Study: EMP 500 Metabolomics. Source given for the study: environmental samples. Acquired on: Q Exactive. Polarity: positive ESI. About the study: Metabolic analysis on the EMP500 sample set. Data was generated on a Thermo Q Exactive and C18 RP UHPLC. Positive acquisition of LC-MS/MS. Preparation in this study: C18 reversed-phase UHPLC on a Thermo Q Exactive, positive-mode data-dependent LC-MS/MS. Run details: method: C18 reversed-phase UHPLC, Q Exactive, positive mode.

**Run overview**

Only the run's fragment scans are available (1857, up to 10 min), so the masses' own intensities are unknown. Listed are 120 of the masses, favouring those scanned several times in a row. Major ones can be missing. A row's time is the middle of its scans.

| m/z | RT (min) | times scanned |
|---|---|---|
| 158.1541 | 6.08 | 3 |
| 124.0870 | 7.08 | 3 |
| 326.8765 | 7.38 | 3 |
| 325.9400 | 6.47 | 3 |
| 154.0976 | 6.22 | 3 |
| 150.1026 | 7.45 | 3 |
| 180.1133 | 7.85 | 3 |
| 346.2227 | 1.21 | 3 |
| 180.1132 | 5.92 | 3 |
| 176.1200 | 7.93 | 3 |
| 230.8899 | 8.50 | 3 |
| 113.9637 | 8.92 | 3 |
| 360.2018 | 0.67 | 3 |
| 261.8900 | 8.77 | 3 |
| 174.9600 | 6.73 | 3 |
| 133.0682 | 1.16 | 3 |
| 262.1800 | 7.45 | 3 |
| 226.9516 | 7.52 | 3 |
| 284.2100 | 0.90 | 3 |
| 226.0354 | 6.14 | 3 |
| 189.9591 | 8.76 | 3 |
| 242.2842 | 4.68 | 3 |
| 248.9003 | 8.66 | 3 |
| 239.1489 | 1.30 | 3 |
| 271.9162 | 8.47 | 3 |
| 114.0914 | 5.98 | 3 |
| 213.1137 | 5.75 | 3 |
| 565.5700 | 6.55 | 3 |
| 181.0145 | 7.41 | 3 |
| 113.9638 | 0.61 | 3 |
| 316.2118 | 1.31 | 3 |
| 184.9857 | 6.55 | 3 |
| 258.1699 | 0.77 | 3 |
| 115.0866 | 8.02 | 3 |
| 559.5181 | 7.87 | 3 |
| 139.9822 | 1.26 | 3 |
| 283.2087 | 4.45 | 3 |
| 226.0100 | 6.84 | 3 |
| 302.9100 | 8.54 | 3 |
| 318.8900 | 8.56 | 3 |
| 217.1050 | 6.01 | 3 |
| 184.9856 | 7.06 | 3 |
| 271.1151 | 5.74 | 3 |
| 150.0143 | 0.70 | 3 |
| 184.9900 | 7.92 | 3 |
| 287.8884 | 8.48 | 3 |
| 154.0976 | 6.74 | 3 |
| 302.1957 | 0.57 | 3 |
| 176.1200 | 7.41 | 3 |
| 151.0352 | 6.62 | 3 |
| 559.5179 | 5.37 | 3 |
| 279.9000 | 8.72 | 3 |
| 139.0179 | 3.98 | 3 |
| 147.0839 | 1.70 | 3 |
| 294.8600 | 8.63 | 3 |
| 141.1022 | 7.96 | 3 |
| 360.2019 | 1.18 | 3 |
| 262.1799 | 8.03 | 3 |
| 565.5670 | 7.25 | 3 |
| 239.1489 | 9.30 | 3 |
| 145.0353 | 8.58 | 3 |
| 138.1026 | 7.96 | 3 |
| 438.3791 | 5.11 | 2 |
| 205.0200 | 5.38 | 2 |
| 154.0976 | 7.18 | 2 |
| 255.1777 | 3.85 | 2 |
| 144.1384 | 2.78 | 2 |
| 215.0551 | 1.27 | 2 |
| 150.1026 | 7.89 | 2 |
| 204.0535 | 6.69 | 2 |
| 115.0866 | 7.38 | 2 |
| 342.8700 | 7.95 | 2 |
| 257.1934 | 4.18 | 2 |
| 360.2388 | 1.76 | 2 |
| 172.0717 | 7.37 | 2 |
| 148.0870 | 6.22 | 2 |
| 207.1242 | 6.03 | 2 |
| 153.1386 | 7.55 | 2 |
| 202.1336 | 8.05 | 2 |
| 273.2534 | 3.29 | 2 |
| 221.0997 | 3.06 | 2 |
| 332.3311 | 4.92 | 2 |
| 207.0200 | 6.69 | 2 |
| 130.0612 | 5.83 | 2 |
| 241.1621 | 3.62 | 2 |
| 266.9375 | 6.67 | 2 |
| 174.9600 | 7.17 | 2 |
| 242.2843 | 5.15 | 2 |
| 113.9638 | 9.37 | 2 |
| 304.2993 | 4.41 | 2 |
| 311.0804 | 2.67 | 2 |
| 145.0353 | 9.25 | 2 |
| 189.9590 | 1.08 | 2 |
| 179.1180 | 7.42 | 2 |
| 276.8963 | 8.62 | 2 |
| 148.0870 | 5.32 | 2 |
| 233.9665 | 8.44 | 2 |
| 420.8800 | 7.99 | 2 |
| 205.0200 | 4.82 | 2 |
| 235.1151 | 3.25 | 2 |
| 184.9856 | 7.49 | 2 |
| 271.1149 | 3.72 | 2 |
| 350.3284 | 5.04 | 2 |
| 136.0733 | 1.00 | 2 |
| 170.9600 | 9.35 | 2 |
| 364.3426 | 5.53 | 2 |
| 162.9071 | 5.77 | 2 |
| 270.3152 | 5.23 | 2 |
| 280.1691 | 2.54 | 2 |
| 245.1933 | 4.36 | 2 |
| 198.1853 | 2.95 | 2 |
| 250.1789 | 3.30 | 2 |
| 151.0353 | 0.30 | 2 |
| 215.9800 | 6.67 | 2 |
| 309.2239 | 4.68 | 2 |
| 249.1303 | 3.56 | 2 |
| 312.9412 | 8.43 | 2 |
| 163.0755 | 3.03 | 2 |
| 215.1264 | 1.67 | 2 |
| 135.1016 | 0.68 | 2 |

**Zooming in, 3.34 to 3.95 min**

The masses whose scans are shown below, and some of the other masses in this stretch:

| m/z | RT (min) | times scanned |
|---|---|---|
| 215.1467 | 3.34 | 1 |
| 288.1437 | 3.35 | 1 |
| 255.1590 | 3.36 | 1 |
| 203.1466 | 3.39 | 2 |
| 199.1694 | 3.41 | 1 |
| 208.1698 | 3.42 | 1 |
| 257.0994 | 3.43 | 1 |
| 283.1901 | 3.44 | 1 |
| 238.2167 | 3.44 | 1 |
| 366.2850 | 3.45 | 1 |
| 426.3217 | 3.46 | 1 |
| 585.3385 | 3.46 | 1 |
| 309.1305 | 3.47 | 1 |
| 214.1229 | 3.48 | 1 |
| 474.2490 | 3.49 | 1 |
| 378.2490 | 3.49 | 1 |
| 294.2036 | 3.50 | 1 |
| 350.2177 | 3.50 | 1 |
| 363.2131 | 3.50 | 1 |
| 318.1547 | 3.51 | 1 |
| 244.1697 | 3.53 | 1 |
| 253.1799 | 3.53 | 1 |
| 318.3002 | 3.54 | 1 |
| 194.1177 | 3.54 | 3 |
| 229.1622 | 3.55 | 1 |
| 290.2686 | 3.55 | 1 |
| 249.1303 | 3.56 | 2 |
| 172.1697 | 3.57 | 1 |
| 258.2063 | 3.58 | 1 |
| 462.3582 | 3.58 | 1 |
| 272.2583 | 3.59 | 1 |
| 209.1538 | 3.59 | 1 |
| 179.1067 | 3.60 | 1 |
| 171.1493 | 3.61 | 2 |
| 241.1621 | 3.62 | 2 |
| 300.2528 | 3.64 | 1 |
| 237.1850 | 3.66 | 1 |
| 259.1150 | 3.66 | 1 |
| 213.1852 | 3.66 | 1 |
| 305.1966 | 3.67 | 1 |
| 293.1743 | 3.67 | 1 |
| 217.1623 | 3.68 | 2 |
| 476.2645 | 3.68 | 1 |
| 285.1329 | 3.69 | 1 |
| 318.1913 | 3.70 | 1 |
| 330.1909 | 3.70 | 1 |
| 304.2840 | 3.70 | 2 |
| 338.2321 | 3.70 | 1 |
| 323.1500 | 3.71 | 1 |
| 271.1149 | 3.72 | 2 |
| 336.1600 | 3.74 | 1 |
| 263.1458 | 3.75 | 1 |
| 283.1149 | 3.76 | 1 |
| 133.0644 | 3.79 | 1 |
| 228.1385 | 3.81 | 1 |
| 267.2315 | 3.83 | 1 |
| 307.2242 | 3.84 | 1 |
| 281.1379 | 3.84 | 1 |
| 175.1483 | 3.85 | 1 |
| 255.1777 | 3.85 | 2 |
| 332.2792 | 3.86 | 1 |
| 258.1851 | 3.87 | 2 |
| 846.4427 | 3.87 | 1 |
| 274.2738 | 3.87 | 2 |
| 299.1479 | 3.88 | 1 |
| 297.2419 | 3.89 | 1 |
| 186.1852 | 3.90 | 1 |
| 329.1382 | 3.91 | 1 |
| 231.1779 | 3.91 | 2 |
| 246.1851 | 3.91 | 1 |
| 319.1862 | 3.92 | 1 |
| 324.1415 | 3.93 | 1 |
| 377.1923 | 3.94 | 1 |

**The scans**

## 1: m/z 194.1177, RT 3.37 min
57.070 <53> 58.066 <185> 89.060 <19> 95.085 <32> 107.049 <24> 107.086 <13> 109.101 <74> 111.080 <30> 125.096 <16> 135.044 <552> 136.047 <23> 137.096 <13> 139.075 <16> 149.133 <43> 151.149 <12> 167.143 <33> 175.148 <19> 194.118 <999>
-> Likely formula C11H16NO2 ([M]+, ion C11H16NO2+).
Structure candidates for C11H16NO2 [M]+, most likely first:
  (4-carboxyphenyl)methyl-trimethylazanium, C[N+](C)(C)Cc1ccc(C(=O)O)cc1: 46%
  something else: 54%
Annotated peaks:
  57.070 = C4H9+ loss of C7H7NO2
  58.066 = C3H8N+ loss of C8H8O2
  95.085 = C7H11+ loss of C4H5NO2
  107.049 = C7H7O+ loss of C4H9NO
  109.101 = C8H13+ loss of C3H3NO2
  111.080 = C7H11O+ loss of C4H5NO
  135.044 = C8H7O2+ loss of C3H9N
  194.118 = precursor

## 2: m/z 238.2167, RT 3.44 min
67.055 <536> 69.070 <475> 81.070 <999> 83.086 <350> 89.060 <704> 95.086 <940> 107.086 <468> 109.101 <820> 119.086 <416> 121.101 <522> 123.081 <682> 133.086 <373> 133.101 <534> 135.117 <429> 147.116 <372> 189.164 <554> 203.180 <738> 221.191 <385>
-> The ion is C15H28NO+.
Annotated peaks:
  67.055 = C5H7+ loss of C10H21NO
  69.070 = C5H9+ loss of C10H19NO
  81.070 = C6H9+ loss of C9H19NO
  83.086 = C6H11+ loss of C9H17NO
  95.086 = C7H11+ loss of C8H17NO
  107.086 = C8H11+ loss of C7H17NO
  109.101 = C8H13+ loss of C7H15NO
  119.086 = C9H11+
  121.101 = C9H13+ loss of C6H15NO
  123.081 = C8H11O+ loss of C7H17N
  135.117 = C10H15+ loss of C5H13NO
  189.164 = C14H21+
  203.180 = C15H23+ loss of H2O + NH3
  221.191 = C15H25O+ loss of NH3

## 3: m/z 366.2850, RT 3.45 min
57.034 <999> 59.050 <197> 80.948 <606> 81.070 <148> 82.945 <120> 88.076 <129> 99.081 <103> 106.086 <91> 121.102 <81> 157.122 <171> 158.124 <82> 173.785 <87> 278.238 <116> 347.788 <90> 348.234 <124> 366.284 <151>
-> The ion is C18H40NO6+.
Structure candidates for C18H36O6 [M+NH4]+, most likely first:
  Lauryl glucoside, CCCCCCCCCCCCOC1OC(CO)C(O)C(O)C1O: 16%
  something else: 84%
Annotated peaks:
  57.034 = C3H5O+
  59.050 = C3H7O+
  81.070 = C6H9+
  88.076 = C4H10NO+
  99.081 = C6H11O+
  106.086 = C4H12NO2+
  121.102 = C9H13+
  157.122 = C9H17O2+
  366.284 = precursor

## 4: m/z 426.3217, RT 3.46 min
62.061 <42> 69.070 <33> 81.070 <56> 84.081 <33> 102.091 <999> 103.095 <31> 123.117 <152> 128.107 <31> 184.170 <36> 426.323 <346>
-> Ion formula probably C24H44NO5+.
Annotated peaks:
  62.061 = C2H8NO+
  81.070 = C6H9+
  102.091 = C5H12NO+
  123.117 = C9H15+
  426.323 = precursor

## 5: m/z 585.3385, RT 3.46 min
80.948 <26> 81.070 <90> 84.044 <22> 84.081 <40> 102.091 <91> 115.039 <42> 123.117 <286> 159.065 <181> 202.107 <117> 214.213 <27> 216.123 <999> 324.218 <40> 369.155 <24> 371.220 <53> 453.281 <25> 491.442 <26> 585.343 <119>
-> Ion formula probably C29H49N2O10+.
Annotated peaks:
  81.070 = C6H9+
  102.091 = C5H12NO+
  115.039 = C5H7O3+
  123.117 = C9H15+
  159.065 = C7H11O4+
  202.107 = C9H16NO4+
  216.123 = C10H18NO4+
  371.220 = C18H31N2O6+
  585.343 = precursor

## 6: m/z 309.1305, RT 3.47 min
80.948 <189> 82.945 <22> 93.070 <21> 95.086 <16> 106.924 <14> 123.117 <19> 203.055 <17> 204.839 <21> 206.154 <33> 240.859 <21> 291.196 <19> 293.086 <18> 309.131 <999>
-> Ion formula probably C14H22NaO6+. This ion alone may not settle the call.

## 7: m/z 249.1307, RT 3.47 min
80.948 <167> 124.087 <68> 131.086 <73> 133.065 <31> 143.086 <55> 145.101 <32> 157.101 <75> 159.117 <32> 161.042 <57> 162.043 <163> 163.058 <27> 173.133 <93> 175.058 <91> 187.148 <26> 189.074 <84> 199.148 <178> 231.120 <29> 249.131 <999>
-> The ion is C15H21OS+. This scan alone may not settle the call.
Annotated peaks:
  131.086 = C10H11+ loss of C5H10OS
  133.065 = C9H9O+ loss of C6H12S
  143.086 = C11H11+ loss of C4H10OS
  145.101 = C11H13+ loss of C4H8OS
  157.101 = C12H13+ loss of C3H8OS
  159.117 = C12H15+ loss of C3H6OS
  161.042 = C10H9S+ loss of C5H12O
  163.058 = C10H11S+ loss of C5H10O
  173.133 = C13H17+ loss of C2H4OS
  175.058 = C11H11S+ loss of C4H10O
  187.148 = C14H19+ loss of CH2OS
  189.074 = C12H13S+ loss of C3H8O
  199.148 = C15H19+ loss of H2OS
  231.120 = C15H19S+ loss of H2O
  249.131 = precursor

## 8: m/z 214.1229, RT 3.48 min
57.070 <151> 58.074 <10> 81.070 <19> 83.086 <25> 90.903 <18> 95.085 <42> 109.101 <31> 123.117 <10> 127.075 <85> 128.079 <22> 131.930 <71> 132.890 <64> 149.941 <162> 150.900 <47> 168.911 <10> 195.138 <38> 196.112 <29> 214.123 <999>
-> Likely formula C14H15NO ([M+H]+, ion C14H16NO+).

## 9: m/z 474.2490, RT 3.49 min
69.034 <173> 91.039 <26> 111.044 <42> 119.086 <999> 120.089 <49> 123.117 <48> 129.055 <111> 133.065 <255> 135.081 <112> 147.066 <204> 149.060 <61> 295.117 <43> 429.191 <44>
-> Ranked ion formulas (unconfirmed): C26H36NO7+ 0.70. Assuming C26H36NO7+: assigned product ions: 429.191 C24H29O7+, 295.117 C15H19O6+, 149.060 C9H9O2+, 147.066 C6H11O4+, 135.081 C9H11O+, 133.065 C9H9O+, 129.055 C6H9O3+, 123.117 C9H15+, 119.086 C9H11+, 111.044 C6H7O2+, 69.034 C4H5O+.

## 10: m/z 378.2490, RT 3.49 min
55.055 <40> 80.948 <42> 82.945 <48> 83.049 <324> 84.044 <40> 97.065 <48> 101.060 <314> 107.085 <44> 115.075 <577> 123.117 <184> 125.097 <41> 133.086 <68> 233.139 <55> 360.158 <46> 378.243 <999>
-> Ranked ion formulas (unconfirmed): C18H36NO7+ 0.88. Assuming C18H36NO7+: fragment formulas: 233.139 C11H21O5+, 133.086 C6H13O3+, 125.097 C8H13O+, 123.117 C9H15+, 115.075 C6H11O2+, 107.085 C8H11+, 101.060 C5H9O2+, 97.065 C6H9O+, 83.049 C5H7O+, 55.055 C4H7+.

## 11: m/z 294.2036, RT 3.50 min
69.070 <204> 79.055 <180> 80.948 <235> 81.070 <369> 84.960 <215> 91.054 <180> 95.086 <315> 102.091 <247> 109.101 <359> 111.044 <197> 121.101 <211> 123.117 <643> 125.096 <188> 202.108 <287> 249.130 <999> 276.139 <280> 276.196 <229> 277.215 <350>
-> Likely formula C15H29NO3 ([M+Na]+, ion C15H29NNaO3+). This ion alone may not settle the call.
Annotated peaks:
  69.070 = C5H9+
  79.055 = C6H7+
  81.070 = C6H9+
  91.054 = C7H7+
  95.086 = C7H11+ loss of C8H18NNaO3
  102.091 = C5H12NO+ loss of C10H17NaO2
  109.101 = C8H13+ loss of C7H16NNaO3
  111.044 = C6H7O2+
  121.101 = C9H13+
  123.117 = C9H15+ loss of C6H14NNaO3
  125.096 = C8H13O+ loss of C7H16NNaO2

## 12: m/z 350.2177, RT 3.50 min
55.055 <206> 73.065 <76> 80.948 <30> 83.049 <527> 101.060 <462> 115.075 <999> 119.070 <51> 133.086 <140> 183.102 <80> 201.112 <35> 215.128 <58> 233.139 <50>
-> Likely formula C16H28O7 ([M+NH4]+, ion C16H32NO7+).
Annotated peaks:
  55.055 = C4H7+
  73.065 = C4H9O+
  83.049 = C5H7O+
  101.060 = C5H9O2+
  115.075 = C6H11O2+
  119.070 = C5H11O3+
  133.086 = C6H13O3+
  183.102 = C10H15O3+
  215.128 = C11H19O4+ loss of C5H13NO3
  233.139 = C11H21O5+ loss of C5H11NO2

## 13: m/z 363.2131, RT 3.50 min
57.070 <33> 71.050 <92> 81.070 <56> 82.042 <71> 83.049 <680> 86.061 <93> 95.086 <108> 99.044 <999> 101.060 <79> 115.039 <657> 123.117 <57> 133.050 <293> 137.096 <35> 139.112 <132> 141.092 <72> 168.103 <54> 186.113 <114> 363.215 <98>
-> Ion formula probably C19H32NaO5+. This ion alone may not settle the call.
Annotated peaks:
  71.050 = C4H7O+
  81.070 = C6H9+
  83.049 = C5H7O+
  95.086 = C7H11+
  99.044 = C5H7O2+
  101.060 = C5H9O2+
  115.039 = C5H7O3+
  123.117 = C9H15+
  133.050 = C5H9O4+
  139.112 = C9H15O+
  141.092 = C8H13O2+
  363.215 = precursor

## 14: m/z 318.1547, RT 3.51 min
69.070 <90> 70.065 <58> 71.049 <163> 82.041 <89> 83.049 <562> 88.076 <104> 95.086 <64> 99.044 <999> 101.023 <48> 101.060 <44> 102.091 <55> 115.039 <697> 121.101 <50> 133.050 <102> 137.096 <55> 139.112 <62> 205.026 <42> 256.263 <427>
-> Ion formula probably C14H24NO7+.
Annotated peaks:
  69.070 = C5H9+
  71.049 = C4H7O+
  83.049 = C5H7O+
  95.086 = C7H11+
  99.044 = C5H7O2+
  101.023 = C4H5O3+
  101.060 = C5H9O2+
  115.039 = C5H7O3+
  121.101 = C9H13+ loss of C5H11NO7
  133.050 = C5H9O4+ loss of C9H15NO3
  137.096 = C9H13O+ loss of C5H11NO6
  139.112 = C9H15O+ loss of C5H9NO6

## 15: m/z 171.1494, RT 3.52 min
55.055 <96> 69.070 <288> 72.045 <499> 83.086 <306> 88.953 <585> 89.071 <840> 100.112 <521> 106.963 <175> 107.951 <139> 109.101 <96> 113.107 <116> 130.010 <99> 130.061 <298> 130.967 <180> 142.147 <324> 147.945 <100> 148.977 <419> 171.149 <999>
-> Likely formula C9H18N2O ([M+H]+, ion C9H19N2O+).
Structure candidates for C9H18N2O [M+H]+, most likely first:
  3-Cyclohexyl-1,1-dimethylurea, CN(C)C(=O)NC1CCCCC1: 32%
  1-Cyclohexyl-3-ethylurea, CCNC(=O)NC1CCCCC1: 4%
  something else: 64%
Annotated peaks:
  55.055 = C4H7+ loss of C5H12N2O
  69.070 = C5H9+ loss of C4H10N2O
  72.045 = C3H6NO+ loss of C6H13N
  83.086 = C6H11+ loss of C3H8N2O
  89.071 = C3H9N2O+ loss of C6H10
  100.112 = C6H14N+ loss of C3H5NO
  109.101 = C8H13+ loss of CH6N2O
  113.107 = C6H13N2+ loss of C3H6O
  171.149 = precursor

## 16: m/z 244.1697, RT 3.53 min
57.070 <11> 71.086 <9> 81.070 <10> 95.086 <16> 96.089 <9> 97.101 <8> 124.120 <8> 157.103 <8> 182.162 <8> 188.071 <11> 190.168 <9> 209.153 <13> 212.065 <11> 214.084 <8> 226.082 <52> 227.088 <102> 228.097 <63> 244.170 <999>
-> Ion formula probably C16H22NO+. This scan alone may not settle the call.

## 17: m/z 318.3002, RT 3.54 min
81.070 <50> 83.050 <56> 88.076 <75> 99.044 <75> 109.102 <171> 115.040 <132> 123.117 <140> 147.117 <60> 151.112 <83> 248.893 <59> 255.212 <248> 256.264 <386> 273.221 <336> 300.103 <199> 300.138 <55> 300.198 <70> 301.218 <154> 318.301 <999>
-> The ion is C18H40NO3+.

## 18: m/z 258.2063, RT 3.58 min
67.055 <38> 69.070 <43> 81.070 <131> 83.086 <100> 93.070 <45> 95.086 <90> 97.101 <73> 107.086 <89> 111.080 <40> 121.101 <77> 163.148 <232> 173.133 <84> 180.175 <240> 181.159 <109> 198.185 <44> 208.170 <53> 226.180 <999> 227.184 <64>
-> Likely formula C14H27NO3 ([M+H]+, ion C14H28NO3+). Likely class: Fatty Acyls.
Structure candidates for C14H27NO3 [M+H]+, most likely first:
  COC(=O)CCCCCCCCCCCC(N)=O (in silico): 9%
  14-amino-14-oxotetradecanoic acid, NC(=O)CCCCCCCCCCCCC(=O)O (in silico): 3%
  something else: 88%
Annotated peaks:
  69.070 = C5H9+ loss of C9H19NO3
  81.070 = C6H9+ loss of C8H19NO3
  83.086 = C6H11+ loss of C8H17NO3
  93.070 = C7H9+
  95.086 = C7H11+ loss of C7H17NO3
  97.101 = C7H13+ loss of C7H15NO3
  107.086 = C8H11+
  111.080 = C7H11O+ loss of C7H17NO2
  121.101 = C9H13+
  163.148 = C12H19+
  173.133 = C13H17+
  180.175 = C12H22N+ loss of C2H6O3
  181.159 = C12H21O+ loss of C2H7NO2
  198.185 = C12H24NO+ loss of C2H4O2
  208.170 = C13H22NO+
  226.180 = C13H24NO2+ loss of CH4O

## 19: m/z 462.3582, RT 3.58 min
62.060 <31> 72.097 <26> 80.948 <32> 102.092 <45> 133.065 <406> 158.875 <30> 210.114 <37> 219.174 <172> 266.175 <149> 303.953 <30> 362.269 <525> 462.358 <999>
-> Likely formula C28H47NO4 ([M+H]+, ion C28H48NO4+).
Structure candidates for C28H47NO4 [M+H]+, most likely first:
  CC(C)(C)c1cc(CCC(=O)OCCN2C(C)(C)CC(O)CC2(C)C)cc(C(C)(C)C)c1O (in silico): 18%
  CC(C)(C)c1cc(CCC(=O)OC2CC(C)(C)N(CCO)C(C)(C)C2)cc(C(C)(C)C)c1O: 6%
  CCCCc1cc(CCC(=O)OCCN2C(C)(C)CC(O)CC2(C)C)cc(CCCC)c1O: 5%
  something else: 71%
Annotated peaks:
  62.060 = C2H8NO+
  102.092 = C5H12NO+
  133.065 = C9H9O+
  219.174 = C15H23O+
  266.175 = C15H24NO3+ loss of C13H24O
  362.269 = C22H36NO3+ loss of C6H12O
  462.358 = precursor

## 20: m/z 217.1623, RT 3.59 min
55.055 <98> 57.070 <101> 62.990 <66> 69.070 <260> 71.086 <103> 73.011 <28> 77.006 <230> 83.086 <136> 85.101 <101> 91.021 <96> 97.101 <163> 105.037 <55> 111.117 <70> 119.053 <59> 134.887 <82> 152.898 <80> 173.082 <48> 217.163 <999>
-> Likely formula C12H24OS ([M+H]+, ion C12H25OS+).
Structure candidates for C12H24OS [M+H]+, most likely first:
  CCCCCCCCCCCC=S=O (in silico): 10%
  something else: 90%
Annotated peaks:
  55.055 = C4H7+ loss of C8H18OS
  57.070 = C4H9+ loss of C8H16OS
  62.990 = CH3OS+ loss of C11H22
  69.070 = C5H9+ loss of C7H16OS
  71.086 = C5H11+ loss of C7H14OS
  73.011 = C3H5S+ loss of C9H20O
  77.006 = C2H5OS+ loss of C10H20
  83.086 = C6H11+ loss of C6H14OS
  85.101 = C6H13+ loss of C6H12OS
  91.021 = C3H7OS+ loss of C9H18
  97.101 = C7H13+ loss of C5H12OS
  105.037 = C4H9OS+ loss of C8H16
  111.117 = C8H15+ loss of C4H10OS
  119.053 = C5H11OS+ loss of C7H14
  217.163 = precursor

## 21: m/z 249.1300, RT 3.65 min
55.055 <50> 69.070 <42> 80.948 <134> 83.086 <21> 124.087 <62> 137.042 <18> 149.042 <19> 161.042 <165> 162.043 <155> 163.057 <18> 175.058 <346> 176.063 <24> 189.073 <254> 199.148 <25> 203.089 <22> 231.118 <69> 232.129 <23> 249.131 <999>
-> The ion is C15H21OS+.
Annotated peaks:
  55.055 = C4H7+ loss of C11H14OS
  69.070 = C5H9+ loss of C10H12OS
  83.086 = C6H11+ loss of C9H10OS
  137.042 = C8H9S+ loss of C7H12O
  149.042 = C9H9S+ loss of C6H12O
  161.042 = C10H9S+ loss of C5H12O
  163.057 = C10H11S+ loss of C5H10O
  175.058 = C11H11S+ loss of C4H10O
  189.073 = C12H13S+ loss of C3H8O
  199.148 = C15H19+ loss of H2OS
  203.089 = C13H15S+ loss of C2H6O
  249.131 = precursor

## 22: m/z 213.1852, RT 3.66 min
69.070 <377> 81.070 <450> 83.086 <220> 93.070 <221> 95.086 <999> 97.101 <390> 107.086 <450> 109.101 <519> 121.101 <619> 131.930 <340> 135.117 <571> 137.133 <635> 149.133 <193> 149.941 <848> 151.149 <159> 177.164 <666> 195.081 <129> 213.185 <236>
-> Likely formula C13H24O2 ([M+H]+, ion C13H25O2+).
Annotated peaks:
  69.070 = C5H9+ loss of C8H16O2
  81.070 = C6H9+ loss of C7H16O2
  83.086 = C6H11+ loss of C7H14O2
  93.070 = C7H9+
  95.086 = C7H11+ loss of C6H14O2
  97.101 = C7H13+ loss of C6H12O2
  107.086 = C8H11+
  109.101 = C8H13+ loss of C5H12O2
  135.117 = C10H15+
  137.133 = C10H17+ loss of C3H8O2
  149.133 = C11H17+
  151.149 = C11H19+ loss of C2H6O2
  177.164 = C13H21+ loss of 2 H2O
  213.185 = precursor

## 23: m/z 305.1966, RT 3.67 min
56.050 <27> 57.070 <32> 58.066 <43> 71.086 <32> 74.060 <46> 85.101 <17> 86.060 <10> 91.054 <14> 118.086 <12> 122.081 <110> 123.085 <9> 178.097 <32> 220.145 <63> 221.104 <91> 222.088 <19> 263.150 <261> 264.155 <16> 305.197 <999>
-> Likely formula C16H24N4O2 ([M+H]+, ion C16H25N4O2+). Likely class: Imidazopyrimidines.
Structure candidates for C16H24N4O2 [M+H]+, most likely first:
  8-Cyclopentyl-1,3-dipropylxanthine, CCCn1c(=O)c2nc(C3CCCC3)[nH]c2n(CCC)c1=O: 32%
  something else: 68%
Annotated peaks:
  56.050 = C3H6N+
  57.070 = C4H9+
  58.066 = C3H8N+
  71.086 = C5H11+
  74.060 = C3H8NO+
  85.101 = C6H13+
  91.054 = C7H7+
  118.086 = C5H12NO2+ loss of C11H13N3
  178.097 = C9H12N3O+ loss of C7H13NO
  220.145 = C12H18N3O+ loss of C4H7NO
  221.104 = C10H13N4O2+ loss of C6H12
  263.150 = C13H19N4O2+ loss of C3H6
  305.197 = precursor

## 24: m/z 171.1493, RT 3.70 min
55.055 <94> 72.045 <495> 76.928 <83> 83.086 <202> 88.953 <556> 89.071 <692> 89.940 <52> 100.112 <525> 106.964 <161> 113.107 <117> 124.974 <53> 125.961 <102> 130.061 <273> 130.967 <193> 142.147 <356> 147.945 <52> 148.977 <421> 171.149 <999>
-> Likely formula C9H18N2O ([M+H]+, ion C9H19N2O+).
Structure candidates for C9H18N2O [M+H]+, most likely first:
  3-Cyclohexyl-1,1-dimethylurea, CN(C)C(=O)NC1CCCCC1: 33%
  1-Cyclohexyl-3-ethylurea, CCNC(=O)NC1CCCCC1: 4%
  something else: 63%
Annotated peaks:
  55.055 = C4H7+ loss of C5H12N2O
  72.045 = C3H6NO+ loss of C6H13N
  83.086 = C6H11+ loss of C3H8N2O
  89.071 = C3H9N2O+ loss of C6H10
  100.112 = C6H14N+ loss of C3H5NO
  113.107 = C6H13N2+ loss of C3H6O
  171.149 = precursor

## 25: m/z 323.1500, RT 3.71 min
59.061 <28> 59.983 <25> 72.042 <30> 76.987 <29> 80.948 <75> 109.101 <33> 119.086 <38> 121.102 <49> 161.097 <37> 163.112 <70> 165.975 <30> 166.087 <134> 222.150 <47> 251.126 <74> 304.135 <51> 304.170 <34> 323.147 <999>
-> Neutral losses: C6H10O5 to 161.097. Low-mass fragments fit 166.087 C9H12NO2+, 163.112 C11H15O+, 121.102 C9H13+, 119.086 C9H11+, 109.101 C8H13+, 59.061 C2H7N2+.

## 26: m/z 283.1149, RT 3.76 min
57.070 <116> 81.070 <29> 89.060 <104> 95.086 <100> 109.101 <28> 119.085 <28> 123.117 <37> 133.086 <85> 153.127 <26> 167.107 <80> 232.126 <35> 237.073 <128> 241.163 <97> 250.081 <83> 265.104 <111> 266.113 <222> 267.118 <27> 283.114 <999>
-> Ranked ion formulas (unconfirmed): C12H20NaO6+ 0.18. Neutral losses: H2O to 265.104, C2H6O to 237.073. Low-mass fragments fit 123.117 C9H15+, 119.085 C9H11+, 109.101 C8H13+, 95.086 C7H11+, 89.060 C4H9O2+, 81.070 C6H9+, 57.070 C4H9+. Often a marker: 89.060 (polyethylene glycol unit); isomers are possible.

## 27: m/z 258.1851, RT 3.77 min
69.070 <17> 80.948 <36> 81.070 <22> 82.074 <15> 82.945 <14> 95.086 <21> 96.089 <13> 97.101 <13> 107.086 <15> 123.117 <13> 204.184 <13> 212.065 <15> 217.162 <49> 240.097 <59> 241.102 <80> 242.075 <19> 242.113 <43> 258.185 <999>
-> Ion formula probably C17H24NO+.

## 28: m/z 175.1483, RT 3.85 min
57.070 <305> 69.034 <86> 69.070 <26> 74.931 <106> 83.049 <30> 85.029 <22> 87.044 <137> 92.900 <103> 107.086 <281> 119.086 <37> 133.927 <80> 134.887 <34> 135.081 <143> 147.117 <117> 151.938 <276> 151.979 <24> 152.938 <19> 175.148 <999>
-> The ion is C13H19+.

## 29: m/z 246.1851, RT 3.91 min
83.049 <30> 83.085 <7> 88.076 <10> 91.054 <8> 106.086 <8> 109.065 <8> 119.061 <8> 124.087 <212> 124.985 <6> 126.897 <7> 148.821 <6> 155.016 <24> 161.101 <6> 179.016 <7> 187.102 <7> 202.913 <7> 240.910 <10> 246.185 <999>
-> Ion formula probably C16H24NO+. This ion alone may not settle the call.

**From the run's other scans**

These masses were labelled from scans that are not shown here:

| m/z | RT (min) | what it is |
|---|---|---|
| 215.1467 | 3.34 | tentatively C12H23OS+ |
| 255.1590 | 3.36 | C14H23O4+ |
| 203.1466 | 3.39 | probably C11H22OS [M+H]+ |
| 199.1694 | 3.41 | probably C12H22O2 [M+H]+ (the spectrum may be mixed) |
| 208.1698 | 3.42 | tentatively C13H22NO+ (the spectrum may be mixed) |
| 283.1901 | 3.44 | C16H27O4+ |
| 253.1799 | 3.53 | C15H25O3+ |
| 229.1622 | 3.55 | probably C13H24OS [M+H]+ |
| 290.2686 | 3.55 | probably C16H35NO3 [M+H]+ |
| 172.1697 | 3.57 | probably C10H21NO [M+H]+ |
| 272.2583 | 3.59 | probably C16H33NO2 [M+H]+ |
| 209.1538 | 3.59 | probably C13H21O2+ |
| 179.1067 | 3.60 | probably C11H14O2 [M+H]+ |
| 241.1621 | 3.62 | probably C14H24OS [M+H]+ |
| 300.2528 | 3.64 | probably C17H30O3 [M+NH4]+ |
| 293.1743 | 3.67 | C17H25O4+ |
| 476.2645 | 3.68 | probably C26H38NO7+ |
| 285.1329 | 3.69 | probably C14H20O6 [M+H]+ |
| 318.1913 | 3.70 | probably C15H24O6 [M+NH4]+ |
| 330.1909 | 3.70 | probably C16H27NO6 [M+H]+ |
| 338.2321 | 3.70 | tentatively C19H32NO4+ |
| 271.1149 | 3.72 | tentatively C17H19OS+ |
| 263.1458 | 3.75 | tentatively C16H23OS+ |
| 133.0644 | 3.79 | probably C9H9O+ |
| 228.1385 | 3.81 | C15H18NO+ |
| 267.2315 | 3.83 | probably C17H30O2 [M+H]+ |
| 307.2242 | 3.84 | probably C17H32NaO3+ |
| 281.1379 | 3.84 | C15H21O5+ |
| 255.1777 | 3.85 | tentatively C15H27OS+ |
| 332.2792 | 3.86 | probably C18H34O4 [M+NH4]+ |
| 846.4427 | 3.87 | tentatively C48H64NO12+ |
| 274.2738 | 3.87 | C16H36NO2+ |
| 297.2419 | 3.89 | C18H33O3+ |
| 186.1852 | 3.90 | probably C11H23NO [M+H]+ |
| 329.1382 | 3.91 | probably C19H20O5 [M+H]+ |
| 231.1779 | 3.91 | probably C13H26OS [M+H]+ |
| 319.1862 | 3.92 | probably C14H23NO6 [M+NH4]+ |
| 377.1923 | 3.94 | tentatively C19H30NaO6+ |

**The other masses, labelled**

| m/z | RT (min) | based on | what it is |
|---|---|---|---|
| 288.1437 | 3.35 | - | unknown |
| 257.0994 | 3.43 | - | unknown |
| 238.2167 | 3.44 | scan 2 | C15H28NO+ |
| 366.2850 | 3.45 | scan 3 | C18H40NO6+ |
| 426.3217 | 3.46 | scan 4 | tentatively C24H44NO5+ |
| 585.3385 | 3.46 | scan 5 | tentatively C29H49N2O10+ |
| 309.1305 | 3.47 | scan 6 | tentatively C14H22NaO6+ |
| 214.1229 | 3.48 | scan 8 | probably C14H15NO [M+H]+ |
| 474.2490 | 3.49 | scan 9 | unknown |
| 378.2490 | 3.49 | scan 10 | unknown |
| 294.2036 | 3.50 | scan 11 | probably C15H29NO3 [M+Na]+ |
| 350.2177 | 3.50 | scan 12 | probably C16H28O7 [M+NH4]+ |
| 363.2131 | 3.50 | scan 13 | tentatively C19H32NaO5+ |
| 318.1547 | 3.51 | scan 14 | tentatively C14H24NO7+ |
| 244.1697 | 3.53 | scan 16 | tentatively C16H22NO+ |
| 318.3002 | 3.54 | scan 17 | probably C18H40NO3+ |
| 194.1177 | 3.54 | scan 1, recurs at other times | probably C11H16NO2 [M]+ (perhaps background, or a peak's tail) |
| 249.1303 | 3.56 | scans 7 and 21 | probably C15H21OS+ |
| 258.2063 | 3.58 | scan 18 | probably C14H27NO3 [M+H]+ |
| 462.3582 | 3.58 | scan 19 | probably C28H47NO4 [M+H]+ |
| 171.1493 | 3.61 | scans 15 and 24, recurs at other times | probably C9H18N2O [M+H]+ (perhaps background, or a peak's tail) |
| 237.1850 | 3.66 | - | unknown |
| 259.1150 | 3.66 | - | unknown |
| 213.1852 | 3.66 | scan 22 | probably C13H24O2 [M+H]+ |
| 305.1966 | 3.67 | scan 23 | probably C16H24N4O2 [M+H]+ |
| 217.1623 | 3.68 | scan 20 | probably C12H24OS [M+H]+ |
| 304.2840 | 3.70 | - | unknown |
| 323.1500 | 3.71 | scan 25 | unknown |
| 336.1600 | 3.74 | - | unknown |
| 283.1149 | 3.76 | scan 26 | unknown |
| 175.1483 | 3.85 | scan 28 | probably C13H19+ |
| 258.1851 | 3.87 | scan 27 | tentatively C17H24NO+ |
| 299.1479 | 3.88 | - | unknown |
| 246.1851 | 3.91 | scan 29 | tentatively C16H24NO+ |
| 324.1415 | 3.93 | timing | probably [M+Na]+ of the molecule that gives 319.1862 (C14H23NO6) |

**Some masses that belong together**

- At 3.92 min, 2 masses probably come from one molecule, C14H23NO6: 319.1862 [M+NH4]+ and 324.1415 [M+Na]+.